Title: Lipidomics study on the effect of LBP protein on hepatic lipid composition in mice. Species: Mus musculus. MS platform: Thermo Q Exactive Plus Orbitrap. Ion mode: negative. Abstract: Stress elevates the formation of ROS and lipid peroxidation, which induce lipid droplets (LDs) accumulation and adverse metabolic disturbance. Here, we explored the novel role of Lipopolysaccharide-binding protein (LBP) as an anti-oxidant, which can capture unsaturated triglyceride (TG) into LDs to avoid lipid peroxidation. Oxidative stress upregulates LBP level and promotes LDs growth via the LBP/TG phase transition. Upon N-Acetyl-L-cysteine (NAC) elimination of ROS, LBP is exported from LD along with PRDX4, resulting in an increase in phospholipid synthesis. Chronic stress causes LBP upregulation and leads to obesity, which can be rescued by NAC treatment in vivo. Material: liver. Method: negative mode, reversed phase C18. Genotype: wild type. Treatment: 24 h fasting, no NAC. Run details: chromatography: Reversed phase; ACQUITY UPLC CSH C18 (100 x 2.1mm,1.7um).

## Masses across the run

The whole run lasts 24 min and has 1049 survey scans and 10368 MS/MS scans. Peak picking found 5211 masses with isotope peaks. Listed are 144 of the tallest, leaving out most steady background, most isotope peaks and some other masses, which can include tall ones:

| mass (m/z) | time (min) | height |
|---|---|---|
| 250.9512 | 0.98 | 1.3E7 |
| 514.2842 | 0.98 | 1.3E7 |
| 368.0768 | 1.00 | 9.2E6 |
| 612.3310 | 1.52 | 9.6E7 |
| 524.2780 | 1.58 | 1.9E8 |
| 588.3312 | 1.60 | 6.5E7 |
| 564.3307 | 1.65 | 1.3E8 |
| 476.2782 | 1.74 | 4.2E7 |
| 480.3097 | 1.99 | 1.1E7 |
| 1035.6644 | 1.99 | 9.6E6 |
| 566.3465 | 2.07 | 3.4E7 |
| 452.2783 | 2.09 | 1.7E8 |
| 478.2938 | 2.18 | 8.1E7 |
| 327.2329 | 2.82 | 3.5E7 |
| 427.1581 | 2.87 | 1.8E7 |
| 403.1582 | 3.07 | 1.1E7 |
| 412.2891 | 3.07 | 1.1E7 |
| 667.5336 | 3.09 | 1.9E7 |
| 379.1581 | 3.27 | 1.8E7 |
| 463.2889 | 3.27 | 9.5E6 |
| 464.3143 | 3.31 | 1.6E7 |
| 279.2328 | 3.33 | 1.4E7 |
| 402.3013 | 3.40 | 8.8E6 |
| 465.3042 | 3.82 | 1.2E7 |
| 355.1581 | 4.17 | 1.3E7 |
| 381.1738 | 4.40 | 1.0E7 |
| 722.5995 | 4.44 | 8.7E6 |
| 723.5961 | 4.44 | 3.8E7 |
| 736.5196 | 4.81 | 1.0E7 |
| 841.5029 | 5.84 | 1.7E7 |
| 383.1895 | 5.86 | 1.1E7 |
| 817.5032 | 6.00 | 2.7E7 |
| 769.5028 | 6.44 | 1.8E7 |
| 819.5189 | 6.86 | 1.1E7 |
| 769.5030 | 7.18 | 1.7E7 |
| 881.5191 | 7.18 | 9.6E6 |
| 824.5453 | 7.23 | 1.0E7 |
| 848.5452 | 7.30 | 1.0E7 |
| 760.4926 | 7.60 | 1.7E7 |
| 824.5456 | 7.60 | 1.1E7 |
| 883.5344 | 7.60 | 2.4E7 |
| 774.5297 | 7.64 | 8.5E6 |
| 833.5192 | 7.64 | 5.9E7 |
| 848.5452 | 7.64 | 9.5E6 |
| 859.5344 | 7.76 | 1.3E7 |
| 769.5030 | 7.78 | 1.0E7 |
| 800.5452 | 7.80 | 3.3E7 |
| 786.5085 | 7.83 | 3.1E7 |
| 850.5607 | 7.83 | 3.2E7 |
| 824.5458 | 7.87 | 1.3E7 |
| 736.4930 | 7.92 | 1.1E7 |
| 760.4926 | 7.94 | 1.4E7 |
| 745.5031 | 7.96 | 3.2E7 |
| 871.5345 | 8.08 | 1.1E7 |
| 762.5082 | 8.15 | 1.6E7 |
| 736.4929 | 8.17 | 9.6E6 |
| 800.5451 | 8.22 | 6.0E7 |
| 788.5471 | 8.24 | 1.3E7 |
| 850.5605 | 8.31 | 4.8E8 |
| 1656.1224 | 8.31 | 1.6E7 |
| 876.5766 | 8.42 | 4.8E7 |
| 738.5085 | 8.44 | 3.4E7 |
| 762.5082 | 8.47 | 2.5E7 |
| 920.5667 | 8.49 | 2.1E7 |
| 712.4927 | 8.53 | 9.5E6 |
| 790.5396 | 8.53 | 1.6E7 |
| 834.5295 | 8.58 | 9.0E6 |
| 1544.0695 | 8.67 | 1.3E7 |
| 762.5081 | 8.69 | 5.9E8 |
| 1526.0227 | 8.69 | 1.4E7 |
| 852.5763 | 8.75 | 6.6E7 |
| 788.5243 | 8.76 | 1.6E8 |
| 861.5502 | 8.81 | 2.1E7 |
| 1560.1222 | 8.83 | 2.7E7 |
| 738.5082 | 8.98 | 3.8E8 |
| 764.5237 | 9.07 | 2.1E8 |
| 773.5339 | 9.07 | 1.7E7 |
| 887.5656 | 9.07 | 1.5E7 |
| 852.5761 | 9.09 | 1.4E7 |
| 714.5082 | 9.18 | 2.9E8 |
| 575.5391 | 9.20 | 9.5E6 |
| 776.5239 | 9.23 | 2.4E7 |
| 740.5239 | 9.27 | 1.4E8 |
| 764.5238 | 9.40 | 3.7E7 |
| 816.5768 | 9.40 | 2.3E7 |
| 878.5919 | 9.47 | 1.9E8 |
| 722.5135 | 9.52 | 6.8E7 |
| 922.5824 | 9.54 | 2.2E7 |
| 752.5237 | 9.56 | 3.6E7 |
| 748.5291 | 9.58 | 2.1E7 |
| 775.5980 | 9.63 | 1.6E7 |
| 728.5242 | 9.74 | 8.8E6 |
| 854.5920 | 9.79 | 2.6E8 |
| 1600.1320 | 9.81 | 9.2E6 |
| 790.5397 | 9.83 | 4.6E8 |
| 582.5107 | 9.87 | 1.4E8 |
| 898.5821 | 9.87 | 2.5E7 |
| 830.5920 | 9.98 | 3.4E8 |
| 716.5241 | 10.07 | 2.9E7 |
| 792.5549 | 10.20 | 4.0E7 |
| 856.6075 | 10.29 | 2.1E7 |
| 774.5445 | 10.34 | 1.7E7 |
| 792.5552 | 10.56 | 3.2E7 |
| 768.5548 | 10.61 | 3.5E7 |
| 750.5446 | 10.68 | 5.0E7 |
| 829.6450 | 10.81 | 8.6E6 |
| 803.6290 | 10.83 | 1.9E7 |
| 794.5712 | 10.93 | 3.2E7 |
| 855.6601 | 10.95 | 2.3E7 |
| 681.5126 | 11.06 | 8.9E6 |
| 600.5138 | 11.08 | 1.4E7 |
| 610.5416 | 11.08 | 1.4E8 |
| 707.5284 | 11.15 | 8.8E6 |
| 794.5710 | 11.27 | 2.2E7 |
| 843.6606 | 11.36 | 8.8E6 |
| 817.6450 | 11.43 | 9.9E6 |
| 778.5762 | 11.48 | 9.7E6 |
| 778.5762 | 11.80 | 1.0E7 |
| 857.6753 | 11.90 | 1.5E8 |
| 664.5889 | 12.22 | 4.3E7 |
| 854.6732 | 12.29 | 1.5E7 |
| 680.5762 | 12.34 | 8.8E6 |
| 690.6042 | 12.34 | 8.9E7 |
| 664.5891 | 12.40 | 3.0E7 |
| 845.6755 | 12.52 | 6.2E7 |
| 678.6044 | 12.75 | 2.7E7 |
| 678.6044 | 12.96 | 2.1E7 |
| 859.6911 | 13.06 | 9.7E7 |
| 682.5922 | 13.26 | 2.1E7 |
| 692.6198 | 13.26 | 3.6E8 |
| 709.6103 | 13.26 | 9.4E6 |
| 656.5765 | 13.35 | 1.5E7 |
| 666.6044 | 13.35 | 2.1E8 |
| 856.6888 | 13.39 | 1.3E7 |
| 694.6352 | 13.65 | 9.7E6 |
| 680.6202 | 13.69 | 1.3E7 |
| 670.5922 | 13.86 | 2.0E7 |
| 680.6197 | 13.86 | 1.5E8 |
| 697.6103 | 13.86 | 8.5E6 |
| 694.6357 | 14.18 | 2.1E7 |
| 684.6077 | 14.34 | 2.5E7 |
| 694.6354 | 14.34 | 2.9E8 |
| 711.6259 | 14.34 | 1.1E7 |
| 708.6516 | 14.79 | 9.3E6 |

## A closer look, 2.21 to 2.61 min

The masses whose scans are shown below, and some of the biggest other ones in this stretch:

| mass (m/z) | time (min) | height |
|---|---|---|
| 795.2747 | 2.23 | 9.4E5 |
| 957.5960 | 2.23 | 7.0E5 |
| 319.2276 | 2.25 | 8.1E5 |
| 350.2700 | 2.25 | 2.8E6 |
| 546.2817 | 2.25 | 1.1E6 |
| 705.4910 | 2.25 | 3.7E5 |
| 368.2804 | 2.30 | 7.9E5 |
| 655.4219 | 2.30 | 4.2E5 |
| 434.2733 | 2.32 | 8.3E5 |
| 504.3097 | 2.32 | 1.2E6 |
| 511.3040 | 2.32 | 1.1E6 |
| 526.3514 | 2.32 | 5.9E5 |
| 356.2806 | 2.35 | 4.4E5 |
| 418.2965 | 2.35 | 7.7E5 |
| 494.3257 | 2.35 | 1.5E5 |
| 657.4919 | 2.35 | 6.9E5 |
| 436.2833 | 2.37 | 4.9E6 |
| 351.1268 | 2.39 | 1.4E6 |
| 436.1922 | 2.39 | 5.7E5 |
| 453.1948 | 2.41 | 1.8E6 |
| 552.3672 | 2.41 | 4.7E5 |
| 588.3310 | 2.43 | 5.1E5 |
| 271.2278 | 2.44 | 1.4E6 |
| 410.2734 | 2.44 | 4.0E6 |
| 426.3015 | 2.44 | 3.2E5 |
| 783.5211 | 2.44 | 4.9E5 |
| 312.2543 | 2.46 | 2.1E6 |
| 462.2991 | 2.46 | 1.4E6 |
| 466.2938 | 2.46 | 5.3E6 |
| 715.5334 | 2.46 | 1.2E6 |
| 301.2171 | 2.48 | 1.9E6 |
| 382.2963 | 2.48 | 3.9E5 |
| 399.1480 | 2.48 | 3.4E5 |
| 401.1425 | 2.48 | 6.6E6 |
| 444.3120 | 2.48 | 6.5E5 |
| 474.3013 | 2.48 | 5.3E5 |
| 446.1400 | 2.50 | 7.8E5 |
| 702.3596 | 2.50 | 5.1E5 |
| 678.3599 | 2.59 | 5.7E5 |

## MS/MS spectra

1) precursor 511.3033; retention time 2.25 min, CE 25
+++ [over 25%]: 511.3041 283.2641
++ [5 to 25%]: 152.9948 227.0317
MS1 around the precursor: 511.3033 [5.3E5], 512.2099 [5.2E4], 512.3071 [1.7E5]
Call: Lipid: LPG 18:0 (C24H49O9P, [M-H]-).
Peak assignments: 152.9948 = C3H6O5P-; 227.0317 = C6H12O7P-; 283.2641 = C18H35O2-; 511.3041 = C24H48O9P- (precursor)

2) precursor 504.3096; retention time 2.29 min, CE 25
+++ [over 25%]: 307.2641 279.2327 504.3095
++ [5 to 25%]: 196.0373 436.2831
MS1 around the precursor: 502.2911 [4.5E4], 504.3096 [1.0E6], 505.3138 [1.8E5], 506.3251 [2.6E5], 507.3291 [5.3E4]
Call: LPE 20:2, C25H48NO7P, [M-H]-; lysophosphatidylethanolamine by its class-specific fragments. The chain is known only by its carbons and double bonds.
Peak assignments: 196.0373 = C5H11NO5P-; 279.2327 = C18H31O2-; 307.2641 = C20H35O2-; 436.2831 = C21H43NO6P-; 504.3095 = C25H47NO7P- (precursor)

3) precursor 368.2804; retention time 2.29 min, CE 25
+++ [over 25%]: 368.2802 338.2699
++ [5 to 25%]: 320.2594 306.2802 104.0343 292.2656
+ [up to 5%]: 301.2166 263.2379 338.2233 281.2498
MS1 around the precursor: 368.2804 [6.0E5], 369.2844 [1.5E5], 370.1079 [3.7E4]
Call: Likely formula C21H39NO4 ([M-H]-, ion C21H38NO4-). Estimated probability 0.98.
Peak assignments: 104.0343 = C3H6NO3-; 263.2379 = C18H31O-; 301.2166 = C20H29O2-; 306.2802 = C20H36NO-; 320.2594 = C20H34NO2-; 338.2699 = C20H36NO3-; 368.2802 = C21H38NO4- (precursor)

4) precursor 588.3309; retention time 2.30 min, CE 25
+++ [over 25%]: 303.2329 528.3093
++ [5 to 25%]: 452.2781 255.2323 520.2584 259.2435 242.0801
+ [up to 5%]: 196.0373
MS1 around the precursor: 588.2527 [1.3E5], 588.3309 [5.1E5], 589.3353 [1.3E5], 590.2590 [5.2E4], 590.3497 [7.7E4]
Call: LPC 20:4, C28H50NO7P, [M+HCOO]-; lysophosphatidylcholine by its class-specific fragments.
Peak assignments: 196.0373 = C5H11NO5P-; 242.0801 = C7H17NO6P-; 255.2323 = C16H31O2-; 259.2435 = C19H31-; 303.2329 = C20H31O2-; 452.2781 = C21H43NO7P-; 528.3093 = C27H47NO7P-

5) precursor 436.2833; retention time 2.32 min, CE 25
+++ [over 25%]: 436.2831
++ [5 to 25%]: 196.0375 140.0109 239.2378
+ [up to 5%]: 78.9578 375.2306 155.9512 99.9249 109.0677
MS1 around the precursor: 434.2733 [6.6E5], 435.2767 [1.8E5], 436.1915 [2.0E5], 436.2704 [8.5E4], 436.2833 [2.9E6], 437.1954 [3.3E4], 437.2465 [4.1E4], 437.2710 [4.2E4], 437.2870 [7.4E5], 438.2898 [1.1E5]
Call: The ion is C21H43NO6P-. Estimated probability 1.00.
Peak assignments: 140.0109 = C2H7NO4P-; 196.0375 = C5H11NO5P-; 239.2378 = C16H31O-; 375.2306 = C19H36O5P-; 436.2831 = C21H43NO6P- (precursor)

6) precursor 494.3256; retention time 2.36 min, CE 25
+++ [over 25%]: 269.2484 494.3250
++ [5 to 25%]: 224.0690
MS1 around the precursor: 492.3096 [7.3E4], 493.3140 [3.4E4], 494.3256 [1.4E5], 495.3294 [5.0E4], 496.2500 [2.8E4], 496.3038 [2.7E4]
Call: Likely formula C24H50NO7P ([M-H]-, ion C24H49NO7P-). Estimated probability 0.91.
Peak assignments: 224.0690 = C7H15NO5P-; 269.2484 = C17H33O2-; 494.3250 = C24H49NO7P- (precursor)

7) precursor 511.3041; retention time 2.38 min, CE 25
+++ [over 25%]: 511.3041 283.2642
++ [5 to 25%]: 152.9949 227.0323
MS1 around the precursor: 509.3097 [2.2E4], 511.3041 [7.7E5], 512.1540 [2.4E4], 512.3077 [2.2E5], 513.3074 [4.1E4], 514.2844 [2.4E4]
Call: LPG 18:0, C24H49O9P, [M-H]-; lysophosphatidylglycerol by its class-specific fragments. Branching and the place of the chain on the backbone are not determined.
Peak assignments: 152.9949 = C3H6O5P-; 227.0323 = C6H12O7P-; 283.2642 = C18H35O2-; 511.3041 = C24H48O9P- (precursor)

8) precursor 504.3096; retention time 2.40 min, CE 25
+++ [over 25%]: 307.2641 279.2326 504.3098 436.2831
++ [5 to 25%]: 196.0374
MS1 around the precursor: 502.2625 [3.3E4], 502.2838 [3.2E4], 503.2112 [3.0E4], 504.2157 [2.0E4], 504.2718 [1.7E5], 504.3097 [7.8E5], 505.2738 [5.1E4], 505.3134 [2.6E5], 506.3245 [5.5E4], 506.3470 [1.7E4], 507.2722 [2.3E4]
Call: [M-H]- of LPE 20:2, C25H48NO7P (rule-based lipid annotation). Double-bond position and branching are not determined.
Peak assignments: 196.0374 = C5H11NO5P-; 279.2326 = C18H31O2-; 307.2641 = C20H35O2-; 436.2831 = C21H43NO6P-; 504.3098 = C25H47NO7P- (precursor)

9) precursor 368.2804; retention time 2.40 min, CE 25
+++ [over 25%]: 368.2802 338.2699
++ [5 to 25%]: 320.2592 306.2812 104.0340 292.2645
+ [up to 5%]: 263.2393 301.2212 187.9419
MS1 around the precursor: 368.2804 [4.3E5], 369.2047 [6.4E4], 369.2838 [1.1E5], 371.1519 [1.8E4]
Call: Likely formula C21H39NO4 ([M-H]-, ion C21H38NO4-). Estimated probability 0.98.
Peak assignments: 292.2645 = C19H34NO-; 320.2592 = C20H34NO2-; 338.2699 = C20H36NO3-; 368.2802 = C21H38NO4- (precursor)

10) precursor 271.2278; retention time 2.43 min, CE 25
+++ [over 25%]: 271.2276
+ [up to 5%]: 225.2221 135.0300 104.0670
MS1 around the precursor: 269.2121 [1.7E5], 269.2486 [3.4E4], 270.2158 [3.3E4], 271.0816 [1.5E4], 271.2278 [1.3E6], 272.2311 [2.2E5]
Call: The ion is C16H31O3-. Estimated probability 1.00.
Peak assignments: 225.2221 = C15H29O-; 271.2276 = C16H31O3- (precursor)

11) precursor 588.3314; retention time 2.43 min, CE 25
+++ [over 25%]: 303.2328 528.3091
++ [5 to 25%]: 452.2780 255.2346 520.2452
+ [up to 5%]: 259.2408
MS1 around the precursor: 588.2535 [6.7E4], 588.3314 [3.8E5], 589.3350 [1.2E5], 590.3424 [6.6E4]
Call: Level 3: LPC 20:4 | C28H50NO7P | [M+HCOO]-.
Peak assignments: 303.2328 = C20H31O2-; 452.2780 = C21H43NO7P-; 528.3091 = C27H47NO7P-

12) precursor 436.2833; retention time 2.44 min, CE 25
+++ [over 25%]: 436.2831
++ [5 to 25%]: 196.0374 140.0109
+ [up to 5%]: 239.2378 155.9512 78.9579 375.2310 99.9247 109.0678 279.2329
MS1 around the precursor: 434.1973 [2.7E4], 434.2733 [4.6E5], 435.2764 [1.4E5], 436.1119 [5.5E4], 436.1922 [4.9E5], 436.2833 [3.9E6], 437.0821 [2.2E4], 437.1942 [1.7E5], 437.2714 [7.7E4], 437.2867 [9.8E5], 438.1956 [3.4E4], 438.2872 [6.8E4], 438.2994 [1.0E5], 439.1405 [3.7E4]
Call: The ion is C21H43NO6P-. Estimated probability 1.00.
Peak assignments: 140.0109 = C2H7NO4P-; 196.0374 = C5H11NO5P-; 239.2378 = C16H31O-; 279.2329 = C18H31O2-; 375.2310 = C19H36O5P-; 436.2831 = C21H43NO6P- (precursor)

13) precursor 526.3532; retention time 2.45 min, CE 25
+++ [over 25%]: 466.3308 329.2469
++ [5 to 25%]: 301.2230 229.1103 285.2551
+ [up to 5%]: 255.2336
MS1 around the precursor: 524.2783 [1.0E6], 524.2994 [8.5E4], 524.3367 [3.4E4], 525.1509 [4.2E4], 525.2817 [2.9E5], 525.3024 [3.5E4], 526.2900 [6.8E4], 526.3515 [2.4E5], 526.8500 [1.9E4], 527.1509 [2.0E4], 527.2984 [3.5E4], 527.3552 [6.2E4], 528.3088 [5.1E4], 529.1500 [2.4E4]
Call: A weak lead: LPC O-16:0, C24H52NO6P, [M+HCOO]-. This scan alone may not settle the call. Estimated probability 0.56.
Peak assignments: 255.2336 = C16H31O2-; 466.3308 = C23H49NO6P-

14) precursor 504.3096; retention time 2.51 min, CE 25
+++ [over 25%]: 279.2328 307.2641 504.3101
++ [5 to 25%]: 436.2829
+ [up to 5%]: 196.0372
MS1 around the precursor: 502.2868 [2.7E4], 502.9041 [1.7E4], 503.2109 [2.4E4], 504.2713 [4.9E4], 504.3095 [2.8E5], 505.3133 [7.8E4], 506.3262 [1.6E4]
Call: [M-H]- of LPE 20:2, C25H48NO7P (rule-based lipid annotation). Double-bond position and branching are not determined.
Peak assignments: 196.0372 = C5H11NO5P-; 279.2328 = C18H31O2-; 307.2641 = C20H35O2-; 436.2829 = C21H43NO6P-; 504.3101 = C25H47NO7P- (precursor)

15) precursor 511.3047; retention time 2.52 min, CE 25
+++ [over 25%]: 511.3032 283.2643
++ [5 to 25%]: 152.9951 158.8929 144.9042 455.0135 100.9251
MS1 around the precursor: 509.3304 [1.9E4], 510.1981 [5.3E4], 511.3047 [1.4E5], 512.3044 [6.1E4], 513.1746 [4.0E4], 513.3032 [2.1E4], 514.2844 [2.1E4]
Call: A weak lead: LPG 18:0, C24H49O9P, [M-H]-. Estimated probability 0.58.
Peak assignments: 152.9951 = C3H6O5P-; 283.2643 = C18H35O2-; 511.3032 = C24H48O9P- (precursor)

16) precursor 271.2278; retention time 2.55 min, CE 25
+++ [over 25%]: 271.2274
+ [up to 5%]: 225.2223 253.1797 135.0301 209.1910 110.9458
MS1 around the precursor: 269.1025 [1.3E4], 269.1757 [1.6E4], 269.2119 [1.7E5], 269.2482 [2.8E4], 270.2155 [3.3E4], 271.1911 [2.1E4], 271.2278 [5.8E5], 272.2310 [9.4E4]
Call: The ion is C16H31O3-.

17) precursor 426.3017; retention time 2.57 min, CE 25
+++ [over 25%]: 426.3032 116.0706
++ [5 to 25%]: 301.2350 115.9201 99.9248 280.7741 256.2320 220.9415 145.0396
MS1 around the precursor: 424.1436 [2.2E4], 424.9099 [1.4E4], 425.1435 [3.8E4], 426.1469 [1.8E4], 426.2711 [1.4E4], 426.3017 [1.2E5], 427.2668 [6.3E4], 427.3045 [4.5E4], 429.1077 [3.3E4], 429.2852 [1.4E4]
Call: The ion is C27H40NO3-. This scan alone may not settle the call.

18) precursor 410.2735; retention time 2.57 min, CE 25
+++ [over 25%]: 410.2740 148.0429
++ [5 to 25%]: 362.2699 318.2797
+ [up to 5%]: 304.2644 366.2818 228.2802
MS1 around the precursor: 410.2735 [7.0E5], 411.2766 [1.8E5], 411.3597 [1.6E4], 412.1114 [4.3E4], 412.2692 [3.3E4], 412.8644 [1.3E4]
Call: Probably FA 18:2 amide of methionine, C23H41NO3S, as [M-H]-. Estimated probability 0.72.
Peak assignments: 148.0429 = C5H10NO2S-; 304.2644 = C20H34NO-; 318.2797 = C21H36NO-; 362.2699 = C22H36NO3-; 410.2740 = C23H40NO3S- (precursor)

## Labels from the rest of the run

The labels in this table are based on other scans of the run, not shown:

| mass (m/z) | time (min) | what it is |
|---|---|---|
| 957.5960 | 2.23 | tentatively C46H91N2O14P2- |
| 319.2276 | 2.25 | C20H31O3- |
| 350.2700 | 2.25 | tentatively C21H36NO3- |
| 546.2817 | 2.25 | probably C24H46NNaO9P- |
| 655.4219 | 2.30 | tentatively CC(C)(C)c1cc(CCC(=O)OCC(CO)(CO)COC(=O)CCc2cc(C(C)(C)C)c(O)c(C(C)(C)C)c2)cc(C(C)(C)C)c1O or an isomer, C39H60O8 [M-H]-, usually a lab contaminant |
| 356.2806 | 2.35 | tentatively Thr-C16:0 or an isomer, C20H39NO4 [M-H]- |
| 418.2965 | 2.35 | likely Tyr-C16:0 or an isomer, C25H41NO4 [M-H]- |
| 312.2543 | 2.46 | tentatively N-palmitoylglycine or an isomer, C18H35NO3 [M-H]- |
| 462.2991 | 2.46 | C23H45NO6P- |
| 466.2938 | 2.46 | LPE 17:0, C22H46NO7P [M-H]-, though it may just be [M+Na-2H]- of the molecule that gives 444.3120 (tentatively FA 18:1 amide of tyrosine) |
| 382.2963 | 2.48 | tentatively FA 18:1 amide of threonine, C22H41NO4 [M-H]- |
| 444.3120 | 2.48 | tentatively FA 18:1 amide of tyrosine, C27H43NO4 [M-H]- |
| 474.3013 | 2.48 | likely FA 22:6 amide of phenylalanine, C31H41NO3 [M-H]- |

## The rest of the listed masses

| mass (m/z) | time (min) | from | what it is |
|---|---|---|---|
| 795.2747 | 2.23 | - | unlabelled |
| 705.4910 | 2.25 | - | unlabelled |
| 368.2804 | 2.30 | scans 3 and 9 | probably C21H39NO4 [M-H]- |
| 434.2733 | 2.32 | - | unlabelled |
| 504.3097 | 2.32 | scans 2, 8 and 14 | LPE 20:2, C25H48NO7P [M-H]- |
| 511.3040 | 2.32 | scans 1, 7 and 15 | LPG 18:0, C24H49O9P [M-H]- |
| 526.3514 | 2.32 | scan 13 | tentatively LPC O-16:0, C24H52NO6P [M+HCOO]- |
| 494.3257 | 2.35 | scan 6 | probably C24H50NO7P [M-H]- |
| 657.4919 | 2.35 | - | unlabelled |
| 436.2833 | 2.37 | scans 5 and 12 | C21H43NO6P- |
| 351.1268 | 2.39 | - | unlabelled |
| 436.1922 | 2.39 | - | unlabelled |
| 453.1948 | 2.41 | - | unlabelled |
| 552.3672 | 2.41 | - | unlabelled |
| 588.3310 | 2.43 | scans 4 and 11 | LPC 20:4, C28H50NO7P [M+HCOO]- |
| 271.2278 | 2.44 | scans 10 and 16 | C16H31O3- |
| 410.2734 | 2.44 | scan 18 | likely FA 18:2 amide of methionine, C23H41NO3S [M-H]- |
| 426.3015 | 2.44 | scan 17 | probably C27H40NO3- |
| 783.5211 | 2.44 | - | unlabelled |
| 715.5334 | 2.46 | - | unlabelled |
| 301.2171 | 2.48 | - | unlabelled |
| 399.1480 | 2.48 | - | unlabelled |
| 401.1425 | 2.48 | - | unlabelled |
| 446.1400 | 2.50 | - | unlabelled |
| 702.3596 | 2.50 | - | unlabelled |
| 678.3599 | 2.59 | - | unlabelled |